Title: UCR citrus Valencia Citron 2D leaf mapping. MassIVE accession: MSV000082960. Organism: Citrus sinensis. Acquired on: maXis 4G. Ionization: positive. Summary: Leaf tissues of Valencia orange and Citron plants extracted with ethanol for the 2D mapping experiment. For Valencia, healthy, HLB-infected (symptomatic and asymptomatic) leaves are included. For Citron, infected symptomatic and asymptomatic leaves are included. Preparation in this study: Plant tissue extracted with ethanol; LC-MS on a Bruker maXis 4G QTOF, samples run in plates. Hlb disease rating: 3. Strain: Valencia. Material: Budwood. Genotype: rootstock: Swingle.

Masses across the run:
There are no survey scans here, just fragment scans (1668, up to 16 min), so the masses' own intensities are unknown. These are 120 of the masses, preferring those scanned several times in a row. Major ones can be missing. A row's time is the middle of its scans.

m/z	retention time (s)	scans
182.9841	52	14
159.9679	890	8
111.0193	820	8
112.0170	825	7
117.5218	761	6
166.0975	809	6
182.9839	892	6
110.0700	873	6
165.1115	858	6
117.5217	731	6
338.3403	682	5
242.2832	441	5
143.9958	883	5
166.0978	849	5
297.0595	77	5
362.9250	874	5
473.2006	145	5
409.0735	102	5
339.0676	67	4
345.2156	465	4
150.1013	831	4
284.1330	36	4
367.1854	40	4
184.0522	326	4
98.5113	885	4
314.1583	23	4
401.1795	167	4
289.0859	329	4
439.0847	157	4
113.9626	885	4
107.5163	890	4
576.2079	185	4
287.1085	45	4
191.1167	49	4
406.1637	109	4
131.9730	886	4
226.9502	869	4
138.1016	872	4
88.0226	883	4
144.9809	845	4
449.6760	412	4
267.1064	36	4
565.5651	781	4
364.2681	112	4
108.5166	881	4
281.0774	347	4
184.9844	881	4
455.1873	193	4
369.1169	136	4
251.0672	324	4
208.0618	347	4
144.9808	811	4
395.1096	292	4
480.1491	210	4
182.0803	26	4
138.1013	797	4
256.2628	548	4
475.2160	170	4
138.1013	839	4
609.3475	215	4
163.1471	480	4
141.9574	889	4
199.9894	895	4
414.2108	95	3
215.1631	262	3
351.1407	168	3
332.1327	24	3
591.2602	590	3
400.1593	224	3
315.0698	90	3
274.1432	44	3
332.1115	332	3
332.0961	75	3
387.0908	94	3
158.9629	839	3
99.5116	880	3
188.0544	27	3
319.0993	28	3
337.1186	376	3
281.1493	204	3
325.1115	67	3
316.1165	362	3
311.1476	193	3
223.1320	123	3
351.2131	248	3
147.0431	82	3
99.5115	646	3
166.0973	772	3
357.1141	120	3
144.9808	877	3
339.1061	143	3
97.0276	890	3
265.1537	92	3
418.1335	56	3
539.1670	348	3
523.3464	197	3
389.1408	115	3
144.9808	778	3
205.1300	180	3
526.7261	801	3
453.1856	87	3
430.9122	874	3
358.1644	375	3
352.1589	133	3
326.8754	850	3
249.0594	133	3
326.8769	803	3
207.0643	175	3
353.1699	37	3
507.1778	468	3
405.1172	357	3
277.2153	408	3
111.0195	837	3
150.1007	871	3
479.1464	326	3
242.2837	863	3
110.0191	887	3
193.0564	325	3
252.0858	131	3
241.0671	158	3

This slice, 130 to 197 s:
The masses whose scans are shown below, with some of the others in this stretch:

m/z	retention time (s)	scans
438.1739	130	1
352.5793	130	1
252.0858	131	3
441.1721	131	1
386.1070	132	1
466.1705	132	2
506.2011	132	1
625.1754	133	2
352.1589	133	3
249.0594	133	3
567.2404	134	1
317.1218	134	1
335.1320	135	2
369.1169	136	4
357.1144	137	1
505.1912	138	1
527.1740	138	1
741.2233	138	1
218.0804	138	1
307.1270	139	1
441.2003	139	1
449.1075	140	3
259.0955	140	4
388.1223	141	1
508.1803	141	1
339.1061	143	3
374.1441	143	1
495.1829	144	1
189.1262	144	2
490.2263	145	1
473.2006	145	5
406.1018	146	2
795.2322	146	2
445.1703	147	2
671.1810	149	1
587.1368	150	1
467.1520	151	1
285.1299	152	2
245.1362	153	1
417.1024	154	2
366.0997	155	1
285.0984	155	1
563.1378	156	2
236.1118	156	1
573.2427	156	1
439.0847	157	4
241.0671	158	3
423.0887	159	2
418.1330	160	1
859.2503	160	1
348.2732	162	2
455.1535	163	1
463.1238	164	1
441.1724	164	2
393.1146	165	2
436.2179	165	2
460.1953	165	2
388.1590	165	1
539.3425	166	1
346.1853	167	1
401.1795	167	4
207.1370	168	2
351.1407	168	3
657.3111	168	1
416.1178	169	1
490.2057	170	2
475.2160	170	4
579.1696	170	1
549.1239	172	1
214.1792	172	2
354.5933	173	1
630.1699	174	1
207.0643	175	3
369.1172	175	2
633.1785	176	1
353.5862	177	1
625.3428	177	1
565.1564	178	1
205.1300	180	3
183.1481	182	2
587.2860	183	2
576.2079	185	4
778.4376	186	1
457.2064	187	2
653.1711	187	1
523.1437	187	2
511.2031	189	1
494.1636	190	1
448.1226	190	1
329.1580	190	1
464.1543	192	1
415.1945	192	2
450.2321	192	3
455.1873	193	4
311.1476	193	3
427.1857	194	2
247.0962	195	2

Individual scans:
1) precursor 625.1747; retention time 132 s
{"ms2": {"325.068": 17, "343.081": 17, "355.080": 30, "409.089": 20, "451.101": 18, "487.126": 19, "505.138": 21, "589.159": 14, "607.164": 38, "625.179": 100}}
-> The ion is C28H33O16+.
Fragment ions: 325.068 = C18H13O6+ | 343.081 = C18H15O7+ | 355.080 = C19H15O7+ | 505.138 = C24H25O12+ loss of C4H8O4 | 589.159 = C28H29O14+ loss of 2 H2O | 607.164 = C28H31O15+ loss of H2O | 625.179 = C28H33O16+ precursor

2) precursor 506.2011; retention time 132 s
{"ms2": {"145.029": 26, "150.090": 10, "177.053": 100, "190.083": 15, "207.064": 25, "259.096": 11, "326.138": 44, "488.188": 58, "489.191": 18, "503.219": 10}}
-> Ion C25H32NO10+, likely [M+H]+ of C25H31NO10; structure open.
Fragment ions: 145.029 = C9H5O2+ | 150.090 = C9H12NO+ | 177.053 = C10H9O3+ | 207.064 = C11H11O4+ | 259.096 = C15H15O4+ | 326.138 = C19H20NO4+ loss of C6H12O6 | 488.188 = C25H30NO9+ loss of H2O

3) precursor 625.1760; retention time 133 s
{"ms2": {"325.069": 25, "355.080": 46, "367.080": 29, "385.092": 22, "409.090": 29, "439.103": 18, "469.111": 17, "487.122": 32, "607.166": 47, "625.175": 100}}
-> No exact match. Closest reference: 5,7-dihydroxy-3-(4-hydroxyphenyl)-6,8-bis[3,4,5-trihydroxy-6-(hydroxymethyl)oxan-2-yl]chromen-4-one, O=c1c(-c2ccc(O)cc2)coc2c(C3OC(CO)C(O)C(O)C3O)c(O)c(C3OC(CO)C(O)C(O)C3O)c(O)c12 ([M+H]+ 595.1657), shifted by +30.0106 (+CH2O). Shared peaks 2, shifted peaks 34. Likely C28H32O16, observed as [M+H]+. The scaffold is a hypothesis.
Fragment ions: 325.069 = C18H13O6+ | 355.080 = C19H15O7+ | 367.080 = C20H15O7+ | 385.092 = C20H17O8+ | 487.122 = C24H23O11+ loss of C4H10O5 | 607.166 = C28H31O15+ loss of H2O | 625.175 = C28H33O16+ precursor

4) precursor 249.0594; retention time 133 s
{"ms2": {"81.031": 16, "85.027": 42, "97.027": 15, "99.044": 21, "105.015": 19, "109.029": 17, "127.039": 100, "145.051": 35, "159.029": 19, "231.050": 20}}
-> The ion is C9H13O8+. Possibly formed in the source.
Fragment ions: 85.027 = C4H5O2+ loss of C5H8O6 | 97.027 = C5H5O2+ loss of C4H8O6 | 99.044 = C5H7O2+ loss of C4H6O6 | 109.029 = C6H5O2+ loss of C3H8O6 | 127.039 = C6H7O3+ loss of C3H6O5 | 145.051 = C6H9O4+ loss of C3H4O4 | 159.029 = C6H7O5+ loss of C3H6O3 | 231.050 = C9H11O7+ loss of H2O

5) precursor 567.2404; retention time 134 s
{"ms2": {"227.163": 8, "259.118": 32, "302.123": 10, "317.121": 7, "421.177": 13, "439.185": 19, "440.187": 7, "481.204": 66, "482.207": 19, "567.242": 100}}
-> Formula candidates: C23H39N2O14+ 0.18.

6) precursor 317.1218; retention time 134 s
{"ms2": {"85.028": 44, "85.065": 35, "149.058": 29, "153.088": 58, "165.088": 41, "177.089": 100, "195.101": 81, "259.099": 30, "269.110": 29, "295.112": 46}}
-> Tentative composition C14H21O8+. This scan alone may not settle the call. Some main peaks are unassigned, so the spectrum may be mixed.

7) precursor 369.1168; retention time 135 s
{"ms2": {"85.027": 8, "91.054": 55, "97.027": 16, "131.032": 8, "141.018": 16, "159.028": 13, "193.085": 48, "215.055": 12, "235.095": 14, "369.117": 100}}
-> The ion is C17H21O9+. Likely class: Organooxygen compounds.
Fragment ions: 91.054 = C7H7+ | 97.027 = C5H5O2+ | 141.018 = C6H5O4+ | 159.028 = C6H7O5+ | 193.085 = C11H13O3+ loss of C6H8O6 | 215.055 = C9H11O6+ loss of C8H10O3 | 235.095 = C13H15O4+ loss of C4H6O5 | 369.117 = C17H21O9+ precursor

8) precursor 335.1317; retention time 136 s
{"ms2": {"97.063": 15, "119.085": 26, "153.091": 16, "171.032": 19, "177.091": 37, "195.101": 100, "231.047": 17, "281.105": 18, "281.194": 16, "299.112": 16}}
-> Losses from the precursor: 2 H2O to 299.112.

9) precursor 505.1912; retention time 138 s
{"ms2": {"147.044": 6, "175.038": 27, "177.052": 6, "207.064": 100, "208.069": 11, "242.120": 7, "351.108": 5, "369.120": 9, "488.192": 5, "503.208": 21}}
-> [M+H]+ of C22H32O13; a weak lead is COc1cc(C=CC(=O)OCC2OC(OCC(O)C(C)(O)CO)C(O)C(O)C2O)cc(OC)c1O or something close to it. Likely class: Fatty Acyls.
Ranked candidates for C22H32O13 [M+H]+: COc1cc(C=CC(=O)OCC2OC(OCC(O)C(C)(O)CO)C(O)C(O)C2O)cc(OC)c1O (25%) | COc1cc(C=CC(=O)OCC2OC(OCC(C)(O)C(O)CO)C(O)C(O)C2O)cc(OC)c1O (10%) | not listed (65%)
Fragment ions: 147.044 = C9H7O2+ | 175.038 = C10H7O3+ | 207.064 = C11H11O4+ | 369.120 = C17H21O9+ loss of C5H12O4

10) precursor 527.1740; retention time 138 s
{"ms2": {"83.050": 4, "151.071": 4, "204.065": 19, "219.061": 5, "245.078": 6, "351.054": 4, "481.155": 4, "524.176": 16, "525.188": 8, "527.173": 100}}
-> Comes out with scan 9, and the two masses fit one molecule, C22H32O13, as [M+H]+ there and [M+Na]+ here. The ion is then C22H32NaO13+.

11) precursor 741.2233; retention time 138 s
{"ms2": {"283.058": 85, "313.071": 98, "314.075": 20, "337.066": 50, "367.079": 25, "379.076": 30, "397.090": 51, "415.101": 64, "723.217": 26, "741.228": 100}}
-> Ion C33H41O19+, likely [M+H]+ of C33H40O19; structure open.
Fragment ions: 283.058 = C16H11O5+ | 313.071 = C17H13O6+ | 367.079 = C20H15O7+ | 397.090 = C21H17O8+ | 415.101 = C21H19O9+ | 723.217 = C33H39O18+ loss of H2O | 741.228 = C33H41O19+ precursor

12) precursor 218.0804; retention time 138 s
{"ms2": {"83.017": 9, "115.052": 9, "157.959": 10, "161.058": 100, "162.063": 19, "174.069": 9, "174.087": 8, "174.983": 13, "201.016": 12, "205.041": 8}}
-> Tentative composition C12H12NO3+. Possibly formed in the source.
Fragment ions: 161.058 = C10H9O2+ loss of C2H3NO

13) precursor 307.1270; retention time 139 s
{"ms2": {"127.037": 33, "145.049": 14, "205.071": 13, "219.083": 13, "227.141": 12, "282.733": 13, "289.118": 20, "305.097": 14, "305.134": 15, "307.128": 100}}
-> Tentative composition C15H19N2O5+. This spectrum alone may not be enough to confirm it.

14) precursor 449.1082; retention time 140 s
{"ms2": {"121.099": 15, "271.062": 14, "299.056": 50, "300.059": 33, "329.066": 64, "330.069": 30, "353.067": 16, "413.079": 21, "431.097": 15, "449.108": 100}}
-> The ion is C21H21O11+. Likely class: Flavonoids.
Fragment ions: 271.062 = C15H11O5+ loss of C6H10O6 | 299.056 = C16H11O6+ loss of C5H10O5 | 329.066 = C17H13O7+ loss of C4H8O4 | 353.067 = C19H13O7+ | 431.097 = C21H19O10+ loss of H2O | 449.108 = C21H21O11+ precursor

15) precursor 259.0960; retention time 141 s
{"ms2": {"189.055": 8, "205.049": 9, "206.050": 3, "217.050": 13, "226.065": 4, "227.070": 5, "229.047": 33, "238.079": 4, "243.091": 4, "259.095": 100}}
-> The ion is C15H15O4+. Possibly formed in the source.
Fragment ions: 189.055 = C11H9O3+ loss of C4H6O | 205.049 = C11H9O4+ loss of C4H6 | 217.050 = C12H9O4+ loss of C3H6 | 227.070 = C14H11O3+ loss of CH4O | 229.047 = C13H9O4+ loss of C2H6 | 259.095 = C15H15O4+ precursor

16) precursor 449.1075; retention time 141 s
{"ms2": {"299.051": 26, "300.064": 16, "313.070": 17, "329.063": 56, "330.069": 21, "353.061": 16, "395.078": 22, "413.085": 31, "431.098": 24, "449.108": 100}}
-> The ion is C21H21O11+.
Fragment ions: 313.070 = C17H13O6+ loss of C4H8O5 | 329.063 = C17H13O7+ loss of C4H8O4 | 395.078 = C21H15O8+ loss of 3 H2O | 413.085 = C21H17O9+ loss of 2 H2O | 431.098 = C21H19O10+ loss of H2O | 449.108 = C21H21O11+ precursor

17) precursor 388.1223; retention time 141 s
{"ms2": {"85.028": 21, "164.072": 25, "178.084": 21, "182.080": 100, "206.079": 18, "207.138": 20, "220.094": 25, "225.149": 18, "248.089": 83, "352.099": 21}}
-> Tentative composition C16H22NO10+. This scan alone may not settle the call.
Fragment ions: 85.028 = C4H5O2+ | 182.080 = C9H12NO3+ | 207.138 = C13H19O2+ loss of C3H3NO8 | 225.149 = C13H21O3+ loss of C3HNO7 | 352.099 = C16H18NO8+ loss of 2 H2O

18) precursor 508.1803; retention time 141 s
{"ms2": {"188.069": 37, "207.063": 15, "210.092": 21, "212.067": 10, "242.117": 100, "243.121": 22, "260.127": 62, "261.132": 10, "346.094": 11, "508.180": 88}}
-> Ion C24H30NO11+, likely [M+H]+ of C24H29NO11; structure open. Likely class: Quinolines and derivatives.
Fragment ions: 188.069 = C11H10NO2+ | 207.063 = C11H11O4+ | 210.092 = C14H12NO+ | 242.117 = C15H16NO2+ | 260.127 = C15H18NO3+ | 346.094 = C17H16NO7+ loss of C7H14O4 | 508.180 = C24H30NO11+ precursor

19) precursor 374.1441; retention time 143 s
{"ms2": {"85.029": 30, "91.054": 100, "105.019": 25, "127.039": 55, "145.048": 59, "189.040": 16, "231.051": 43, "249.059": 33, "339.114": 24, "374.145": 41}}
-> Ion C16H24NO9+, likely [M+NH4]+ of C16H20O9; structure open.
Ranked candidates for C16H20O9 [M+NH4]+: O=C(O)CC(=O)OCC1OC(OCc2ccccc2)C(O)C(O)C1O (49%) | not listed (51%)
Fragment ions: 85.029 = C4H5O2+ | 91.054 = C7H7+ | 105.019 = C3H5O4+ | 127.039 = C6H7O3+ | 145.048 = C6H9O4+ | 189.040 = C7H9O6+ loss of C9H15NO3 | 231.051 = C9H11O7+ loss of C7H13NO2 | 249.059 = C9H13O8+ loss of C7H11NO | 374.145 = C16H24NO9+ precursor

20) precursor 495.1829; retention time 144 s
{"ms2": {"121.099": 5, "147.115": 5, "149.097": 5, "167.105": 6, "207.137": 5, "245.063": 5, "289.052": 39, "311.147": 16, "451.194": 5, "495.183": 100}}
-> Ion C22H32NaO11+, likely [M+Na]+ of C22H32O11; structure open.
Fragment ions: 149.097 = C10H13O+ | 289.052 = C9H14NaO9+ | 451.194 = C21H32NaO9+ loss of CO2 | 495.183 = C22H32NaO11+ precursor

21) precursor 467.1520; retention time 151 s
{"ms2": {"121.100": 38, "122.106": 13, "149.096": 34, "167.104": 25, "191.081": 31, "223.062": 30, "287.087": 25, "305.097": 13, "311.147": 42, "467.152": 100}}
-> Tentative composition C20H28NaO11+. Another ion of the same compound would help confirm this.
Fragment ions: 121.100 = C9H13+ | 149.096 = C10H13O+ | 167.104 = C8H16NaO2+ | 287.087 = C14H16NaO5+ loss of C6H12O6 | 305.097 = C14H18NaO6+ loss of C6H10O5 | 467.152 = C20H28NaO11+ precursor

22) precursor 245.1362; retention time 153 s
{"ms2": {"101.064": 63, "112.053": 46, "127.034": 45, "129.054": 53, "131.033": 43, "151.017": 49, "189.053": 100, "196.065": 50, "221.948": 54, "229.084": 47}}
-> Unassigned.

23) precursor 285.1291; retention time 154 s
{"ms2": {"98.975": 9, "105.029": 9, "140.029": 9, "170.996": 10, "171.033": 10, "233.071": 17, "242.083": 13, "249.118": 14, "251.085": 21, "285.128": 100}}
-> Unassigned.

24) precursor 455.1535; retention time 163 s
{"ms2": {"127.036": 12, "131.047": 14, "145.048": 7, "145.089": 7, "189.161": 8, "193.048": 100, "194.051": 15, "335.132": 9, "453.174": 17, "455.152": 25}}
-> Losses from the precursor: C12H20O10 to 131.047.

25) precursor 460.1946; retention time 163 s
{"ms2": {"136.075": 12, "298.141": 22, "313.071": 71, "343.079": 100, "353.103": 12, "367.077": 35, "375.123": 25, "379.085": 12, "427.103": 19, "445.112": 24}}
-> Ion C24H30NO8+, likely [M+H]+ of C24H29NO8; structure open. This scan alone may not settle the call.
Ranked candidates for C24H29NO8 [M+H]+: CN(CCc1ccc(OC2OC(CO)C(O)C(O)C2O)cc1)C(=O)C=Cc1ccc(O)cc1 (in silico) (17%) | not listed (83%)
Fragment ions: 136.075 = C8H10NO+ | 298.141 = C18H20NO3+ loss of C6H10O5 | 313.071 = C17H13O6+ loss of C7H17NO2 | 343.079 = C18H15O7+ loss of C6H15NO | 375.123 = C23H19O5+

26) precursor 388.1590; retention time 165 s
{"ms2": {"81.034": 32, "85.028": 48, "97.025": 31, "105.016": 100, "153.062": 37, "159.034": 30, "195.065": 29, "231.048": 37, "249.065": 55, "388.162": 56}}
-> Tentative composition C17H26NO9+. This scan alone may not settle the call. Some main peaks are unassigned, so the spectrum may be mixed.

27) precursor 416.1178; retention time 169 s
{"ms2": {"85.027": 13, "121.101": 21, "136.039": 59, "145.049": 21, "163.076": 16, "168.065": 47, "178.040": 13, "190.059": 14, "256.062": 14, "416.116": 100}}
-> Ion C17H22NO11+, likely [M+H]+ of C17H21NO11; structure open. This scan alone may not settle the call.
Fragment ions: 85.027 = C4H5O2+ | 121.101 = C9H13+ | 136.039 = C7H6NO2+ | 145.049 = C6H9O4+ | 163.076 = C10H11O2+ | 168.065 = C8H10NO3+ | 256.062 = C14H10NO4+ | 416.116 = C17H22NO11+ precursor

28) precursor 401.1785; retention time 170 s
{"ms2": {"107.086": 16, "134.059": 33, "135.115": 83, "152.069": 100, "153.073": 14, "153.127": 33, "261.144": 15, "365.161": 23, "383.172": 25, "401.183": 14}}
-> Ion C19H29O9+, likely [M+H]+ of C19H28O9; structure open.
Fragment ions: 107.086 = C8H11+ | 135.115 = C10H15+ | 153.127 = C10H17O+ | 365.161 = C19H25O7+ loss of 2 H2O | 383.172 = C19H27O8+ loss of H2O | 401.183 = C19H29O9+ precursor

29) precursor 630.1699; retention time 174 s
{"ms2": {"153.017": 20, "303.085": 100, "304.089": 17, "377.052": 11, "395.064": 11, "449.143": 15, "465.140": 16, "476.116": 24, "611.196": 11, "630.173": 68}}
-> Formula candidates: C26H32NO17+ 0.14.

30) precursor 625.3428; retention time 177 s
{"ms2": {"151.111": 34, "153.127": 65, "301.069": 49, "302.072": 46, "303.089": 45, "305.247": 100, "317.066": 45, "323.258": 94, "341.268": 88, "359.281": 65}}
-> Unassigned.

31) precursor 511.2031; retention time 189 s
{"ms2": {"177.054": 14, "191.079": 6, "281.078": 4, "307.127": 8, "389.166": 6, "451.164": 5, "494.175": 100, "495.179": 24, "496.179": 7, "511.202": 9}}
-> Losses from the precursor: NH3 to 494.175. Formula candidates: C23H29F2N4O7+ 0.15.

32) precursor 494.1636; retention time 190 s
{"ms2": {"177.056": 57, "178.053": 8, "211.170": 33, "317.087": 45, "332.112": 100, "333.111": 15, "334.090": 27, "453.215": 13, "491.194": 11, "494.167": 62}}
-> Losses from the precursor: C6H10O5 to 332.112.

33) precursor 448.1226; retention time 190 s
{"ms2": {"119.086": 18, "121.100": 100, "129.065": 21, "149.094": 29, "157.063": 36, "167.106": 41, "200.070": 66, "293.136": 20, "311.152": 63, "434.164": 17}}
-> Tentative composition C21H22NO10+. Another ion of the same compound would help confirm this.
Fragment ions: 119.086 = C9H11+ | 121.100 = C9H13+ | 157.063 = C11H9O+ | 167.106 = C10H15O2+ | 200.070 = C12H10NO2+

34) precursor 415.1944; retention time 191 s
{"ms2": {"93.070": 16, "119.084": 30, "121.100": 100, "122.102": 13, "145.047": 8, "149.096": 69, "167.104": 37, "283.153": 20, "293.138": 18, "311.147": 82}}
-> The ion is C20H31O9+.
Fragment ions: 93.070 = C7H9+ | 119.084 = C9H11+ | 121.100 = C9H13+ | 149.096 = C10H13O+ | 283.153 = C15H23O5+ loss of C5H8O4 | 293.138 = C16H21O5+ loss of C4H10O4 | 311.147 = C16H23O6+ loss of C4H8O3

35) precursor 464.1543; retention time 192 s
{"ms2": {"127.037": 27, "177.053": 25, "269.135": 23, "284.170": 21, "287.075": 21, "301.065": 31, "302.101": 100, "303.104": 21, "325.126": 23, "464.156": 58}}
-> Ion C22H26NO10+, likely [M+H]+ of C22H25NO10; structure open. This scan alone may not settle the call.
Fragment ions: 127.037 = C6H7O3+ | 177.053 = C10H9O3+ | 287.075 = C12H15O8+ loss of C10H11NO2 | 302.101 = C16H16NO5+ loss of C6H10O5 | 325.126 = C16H21O7+ loss of C6H5NO3 | 464.156 = C22H26NO10+ precursor

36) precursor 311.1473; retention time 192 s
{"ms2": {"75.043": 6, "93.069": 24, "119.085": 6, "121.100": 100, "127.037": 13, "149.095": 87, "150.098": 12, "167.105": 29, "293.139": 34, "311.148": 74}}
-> The ion is C16H23O6+.
Fragment ions: 75.043 = C3H7O2+ | 93.069 = C7H9+ | 119.085 = C9H11+ loss of C7H12O6 | 121.100 = C9H13+ loss of C7H10O6 | 149.095 = C10H13O+ loss of C6H10O5 | 167.105 = C10H15O2+ loss of C6H8O4 | 293.139 = C16H21O5+ loss of H2O | 311.148 = C16H23O6+ precursor

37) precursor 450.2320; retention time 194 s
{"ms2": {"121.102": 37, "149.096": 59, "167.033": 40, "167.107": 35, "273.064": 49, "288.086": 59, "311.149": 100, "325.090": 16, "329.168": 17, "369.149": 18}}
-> The ion is C20H36NO10+. This scan alone may not settle the call.

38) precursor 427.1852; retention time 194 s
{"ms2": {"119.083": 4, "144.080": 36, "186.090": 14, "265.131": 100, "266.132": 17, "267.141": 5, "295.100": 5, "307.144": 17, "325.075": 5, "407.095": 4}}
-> Ion C23H27N2O6+, likely [M+H]+ of C23H26N2O6; structure open.
Ranked candidates for C23H26N2O6 [M+H]+: O=C(NCCc1cn(C2OC(CO)C(O)C(O)C2O)c2ccccc12)c1ccccc1 (in silico) (23%) | not listed (77%)
Fragment ions: 144.080 = C10H10N+ | 186.090 = C12H12NO+ | 307.144 = C19H19N2O2+ loss of C4H8O4

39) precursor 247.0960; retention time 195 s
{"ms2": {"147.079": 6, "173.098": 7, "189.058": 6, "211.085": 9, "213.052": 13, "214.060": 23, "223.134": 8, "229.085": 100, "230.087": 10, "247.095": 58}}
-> Ion C14H15O4+, likely [M+H]+ of C14H14O4; structure open.
Ranked candidates for C14H14O4 [M+H]+: Aegelinol, CC1(C)Oc2cc3oc(=O)ccc3cc2CC1O (7%) | Marmesin, CC(C)(O)C1Cc2cc3ccc(=O)oc3cc2O1 (3%) | 2,3-dihydroxy-4,6,7-trimethylnaphthalene-1-carboxylic acid, Cc1cc2c(C)c(O)c(O)c(C(=O)O)c2cc1C (3%) | not listed (87%)
Fragment ions: 229.085 = C14H13O3+ loss of H2O | 247.095 = C14H15O4+ precursor

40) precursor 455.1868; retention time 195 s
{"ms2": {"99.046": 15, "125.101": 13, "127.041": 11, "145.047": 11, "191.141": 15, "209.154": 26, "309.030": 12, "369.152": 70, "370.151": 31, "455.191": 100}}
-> Tentative composition C20H32NaO10+. This scan alone may not settle the call.
Fragment ions: 145.047 = C4H10NaO4+ | 209.154 = C13H21O2+ | 455.191 = C20H32NaO10+ precursor

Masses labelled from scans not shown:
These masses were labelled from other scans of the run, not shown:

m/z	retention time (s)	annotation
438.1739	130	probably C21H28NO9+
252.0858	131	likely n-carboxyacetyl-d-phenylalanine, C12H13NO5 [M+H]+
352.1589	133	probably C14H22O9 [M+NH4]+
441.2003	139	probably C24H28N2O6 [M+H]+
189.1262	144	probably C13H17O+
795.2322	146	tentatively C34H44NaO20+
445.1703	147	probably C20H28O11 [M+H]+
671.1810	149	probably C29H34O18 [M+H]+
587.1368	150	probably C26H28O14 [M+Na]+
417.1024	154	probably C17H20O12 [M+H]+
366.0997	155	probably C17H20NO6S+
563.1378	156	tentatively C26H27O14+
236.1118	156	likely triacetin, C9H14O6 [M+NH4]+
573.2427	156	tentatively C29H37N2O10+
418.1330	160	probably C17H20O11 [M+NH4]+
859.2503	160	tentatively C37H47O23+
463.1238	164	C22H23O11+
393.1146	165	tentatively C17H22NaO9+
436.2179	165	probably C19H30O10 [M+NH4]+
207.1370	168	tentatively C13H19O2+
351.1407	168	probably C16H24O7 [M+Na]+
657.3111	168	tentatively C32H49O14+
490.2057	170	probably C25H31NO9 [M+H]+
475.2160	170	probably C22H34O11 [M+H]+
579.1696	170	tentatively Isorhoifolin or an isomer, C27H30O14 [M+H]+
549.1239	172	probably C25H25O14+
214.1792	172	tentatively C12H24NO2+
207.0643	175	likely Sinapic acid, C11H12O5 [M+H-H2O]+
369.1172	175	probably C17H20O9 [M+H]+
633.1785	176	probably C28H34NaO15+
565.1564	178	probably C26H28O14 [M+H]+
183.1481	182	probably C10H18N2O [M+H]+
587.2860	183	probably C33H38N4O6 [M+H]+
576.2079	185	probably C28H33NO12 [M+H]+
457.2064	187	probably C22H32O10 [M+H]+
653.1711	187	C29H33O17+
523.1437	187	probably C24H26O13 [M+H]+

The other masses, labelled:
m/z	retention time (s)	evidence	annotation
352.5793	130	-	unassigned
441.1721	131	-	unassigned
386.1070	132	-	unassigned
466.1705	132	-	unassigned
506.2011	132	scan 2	probably C25H31NO10 [M+H]+
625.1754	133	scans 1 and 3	probably C28H32O16 [M+H]+
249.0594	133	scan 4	C9H13O8+
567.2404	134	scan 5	unassigned
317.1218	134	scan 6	tentatively C14H21O8+ (the spectrum may be mixed)
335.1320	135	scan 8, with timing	probably [M+H]+ of the molecule that gives 352.1589 (C14H22O9)
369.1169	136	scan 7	C17H21O9+
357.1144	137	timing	probably [M+Na]+ of the molecule that gives 352.1589 (C14H22O9)
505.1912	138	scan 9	tentatively COc1cc(C=CC(=O)OCC2OC(OCC(O)C(C)(O)CO)C(O)C(O)C2O)cc(OC)c1O or an isomer, C22H32O13 [M+H]+
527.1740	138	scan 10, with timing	probably [M+Na]+ of the molecule that gives 505.1912 (C22H32O13)
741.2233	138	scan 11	probably C33H40O19 [M+H]+
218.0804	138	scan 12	tentatively C12H12NO3+
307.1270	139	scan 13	tentatively C15H19N2O5+
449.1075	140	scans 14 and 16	C21H21O11+
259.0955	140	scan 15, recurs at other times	C15H15O4+ (perhaps background, or a peak's tail)
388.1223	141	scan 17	tentatively C16H22NO10+
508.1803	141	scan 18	probably C24H29NO11 [M+H]+
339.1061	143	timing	probably [M+H-H2O]+ of the molecule that gives 374.1441 (C16H20O9)
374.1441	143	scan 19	probably C16H20O9 [M+NH4]+
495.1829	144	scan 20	probably C22H32O11 [M+Na]+
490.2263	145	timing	probably [M+NH4]+ of the molecule that gives 495.1829 (C22H32O11)
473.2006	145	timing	probably [M+H]+ of the molecule that gives 495.1829 (C22H32O11)
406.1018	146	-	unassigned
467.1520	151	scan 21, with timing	probably [M+Na]+ of the molecule that gives 445.1703 (C20H28O11)
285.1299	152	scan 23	unassigned
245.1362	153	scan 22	unassigned
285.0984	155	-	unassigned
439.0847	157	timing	probably [M+Na]+ of the molecule that gives 417.1024 (C17H20O12)
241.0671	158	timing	probably [M+Na]+ of the molecule that gives 236.1118 (likely triacetin)
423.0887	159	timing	probably [M+Na]+ of the molecule that gives 418.1330 (C17H20O11)
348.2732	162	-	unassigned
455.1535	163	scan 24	unassigned
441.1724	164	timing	probably [M+Na]+ of the molecule that gives 436.2179 (C19H30O10)
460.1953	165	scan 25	probably C24H29NO8 [M+H]+
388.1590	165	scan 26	tentatively C17H26NO9+ (the spectrum may be mixed)
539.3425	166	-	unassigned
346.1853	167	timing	probably [M+NH4]+ of the molecule that gives 351.1407 (C16H24O7)
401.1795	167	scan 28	probably C19H28O9 [M+H]+
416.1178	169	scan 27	probably C17H21NO11 [M+H]+
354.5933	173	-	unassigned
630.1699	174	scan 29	unassigned
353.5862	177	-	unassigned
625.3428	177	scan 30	unassigned
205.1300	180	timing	probably [M+Na]+ of the molecule that gives 183.1481 (C10H18N2O)
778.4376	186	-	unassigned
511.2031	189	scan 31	unassigned
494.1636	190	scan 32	unassigned
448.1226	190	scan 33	tentatively C21H22NO10+
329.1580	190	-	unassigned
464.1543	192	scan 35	probably C22H25NO10 [M+H]+
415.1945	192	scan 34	C20H31O9+
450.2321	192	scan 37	probably C20H36NO10+
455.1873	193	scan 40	tentatively C20H32NaO10+
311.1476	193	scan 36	C16H23O6+
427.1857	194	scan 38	probably C23H26N2O6 [M+H]+
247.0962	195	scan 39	probably C14H14O4 [M+H]+

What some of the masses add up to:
- At 133 s, 3 masses probably come from one molecule, C14H22O9: 352.1589 [M+NH4]+, 335.1320 [M+H]+ and 357.1144 [M+Na]+.
- At 138 s, 2 masses probably come from one molecule, tentatively COc1cc(C=CC(=O)OCC2OC(OCC(O)C(C)(O)CO)C(O)C(O)C2O)cc(OC)c1O or an isomer (C22H32O13): 505.1912 [M+H]+ and 527.1740 [M+Na]+.
- At 143 s, 2 masses probably come from one molecule, C16H20O9: 374.1441 [M+NH4]+ and 339.1061 [M+H-H2O]+.
- At 144 s, 3 masses probably come from one molecule, C22H32O11: 495.1829 [M+Na]+, 473.2006 [M+H]+ and 490.2263 [M+NH4]+.
- At 147 s, 2 masses probably come from one molecule, C20H28O11: 445.1703 [M+H]+ and 467.1520 [M+Na]+.
- At 154 s, 2 masses probably come from one molecule, C17H20O12: 417.1024 [M+H]+ and 439.0847 [M+Na]+.
- At 156 s, 2 masses probably come from one molecule, likely triacetin (C9H14O6): 236.1118 [M+NH4]+ and 241.0671 [M+Na]+.
- At 160 s, 2 masses probably come from one molecule, C17H20O11: 418.1330 [M+NH4]+ and 423.0887 [M+Na]+.
- At 165 s, 2 masses probably come from one molecule, C19H30O10: 436.2179 [M+NH4]+ and 441.1724 [M+Na]+.
- At 168 s, 2 masses probably come from one molecule, C16H24O7: 351.1407 [M+Na]+ and 346.1853 [M+NH4]+.
- At 182 s, 2 masses probably come from one molecule, C10H18N2O: 183.1481 [M+H]+ and 205.1300 [M+Na]+.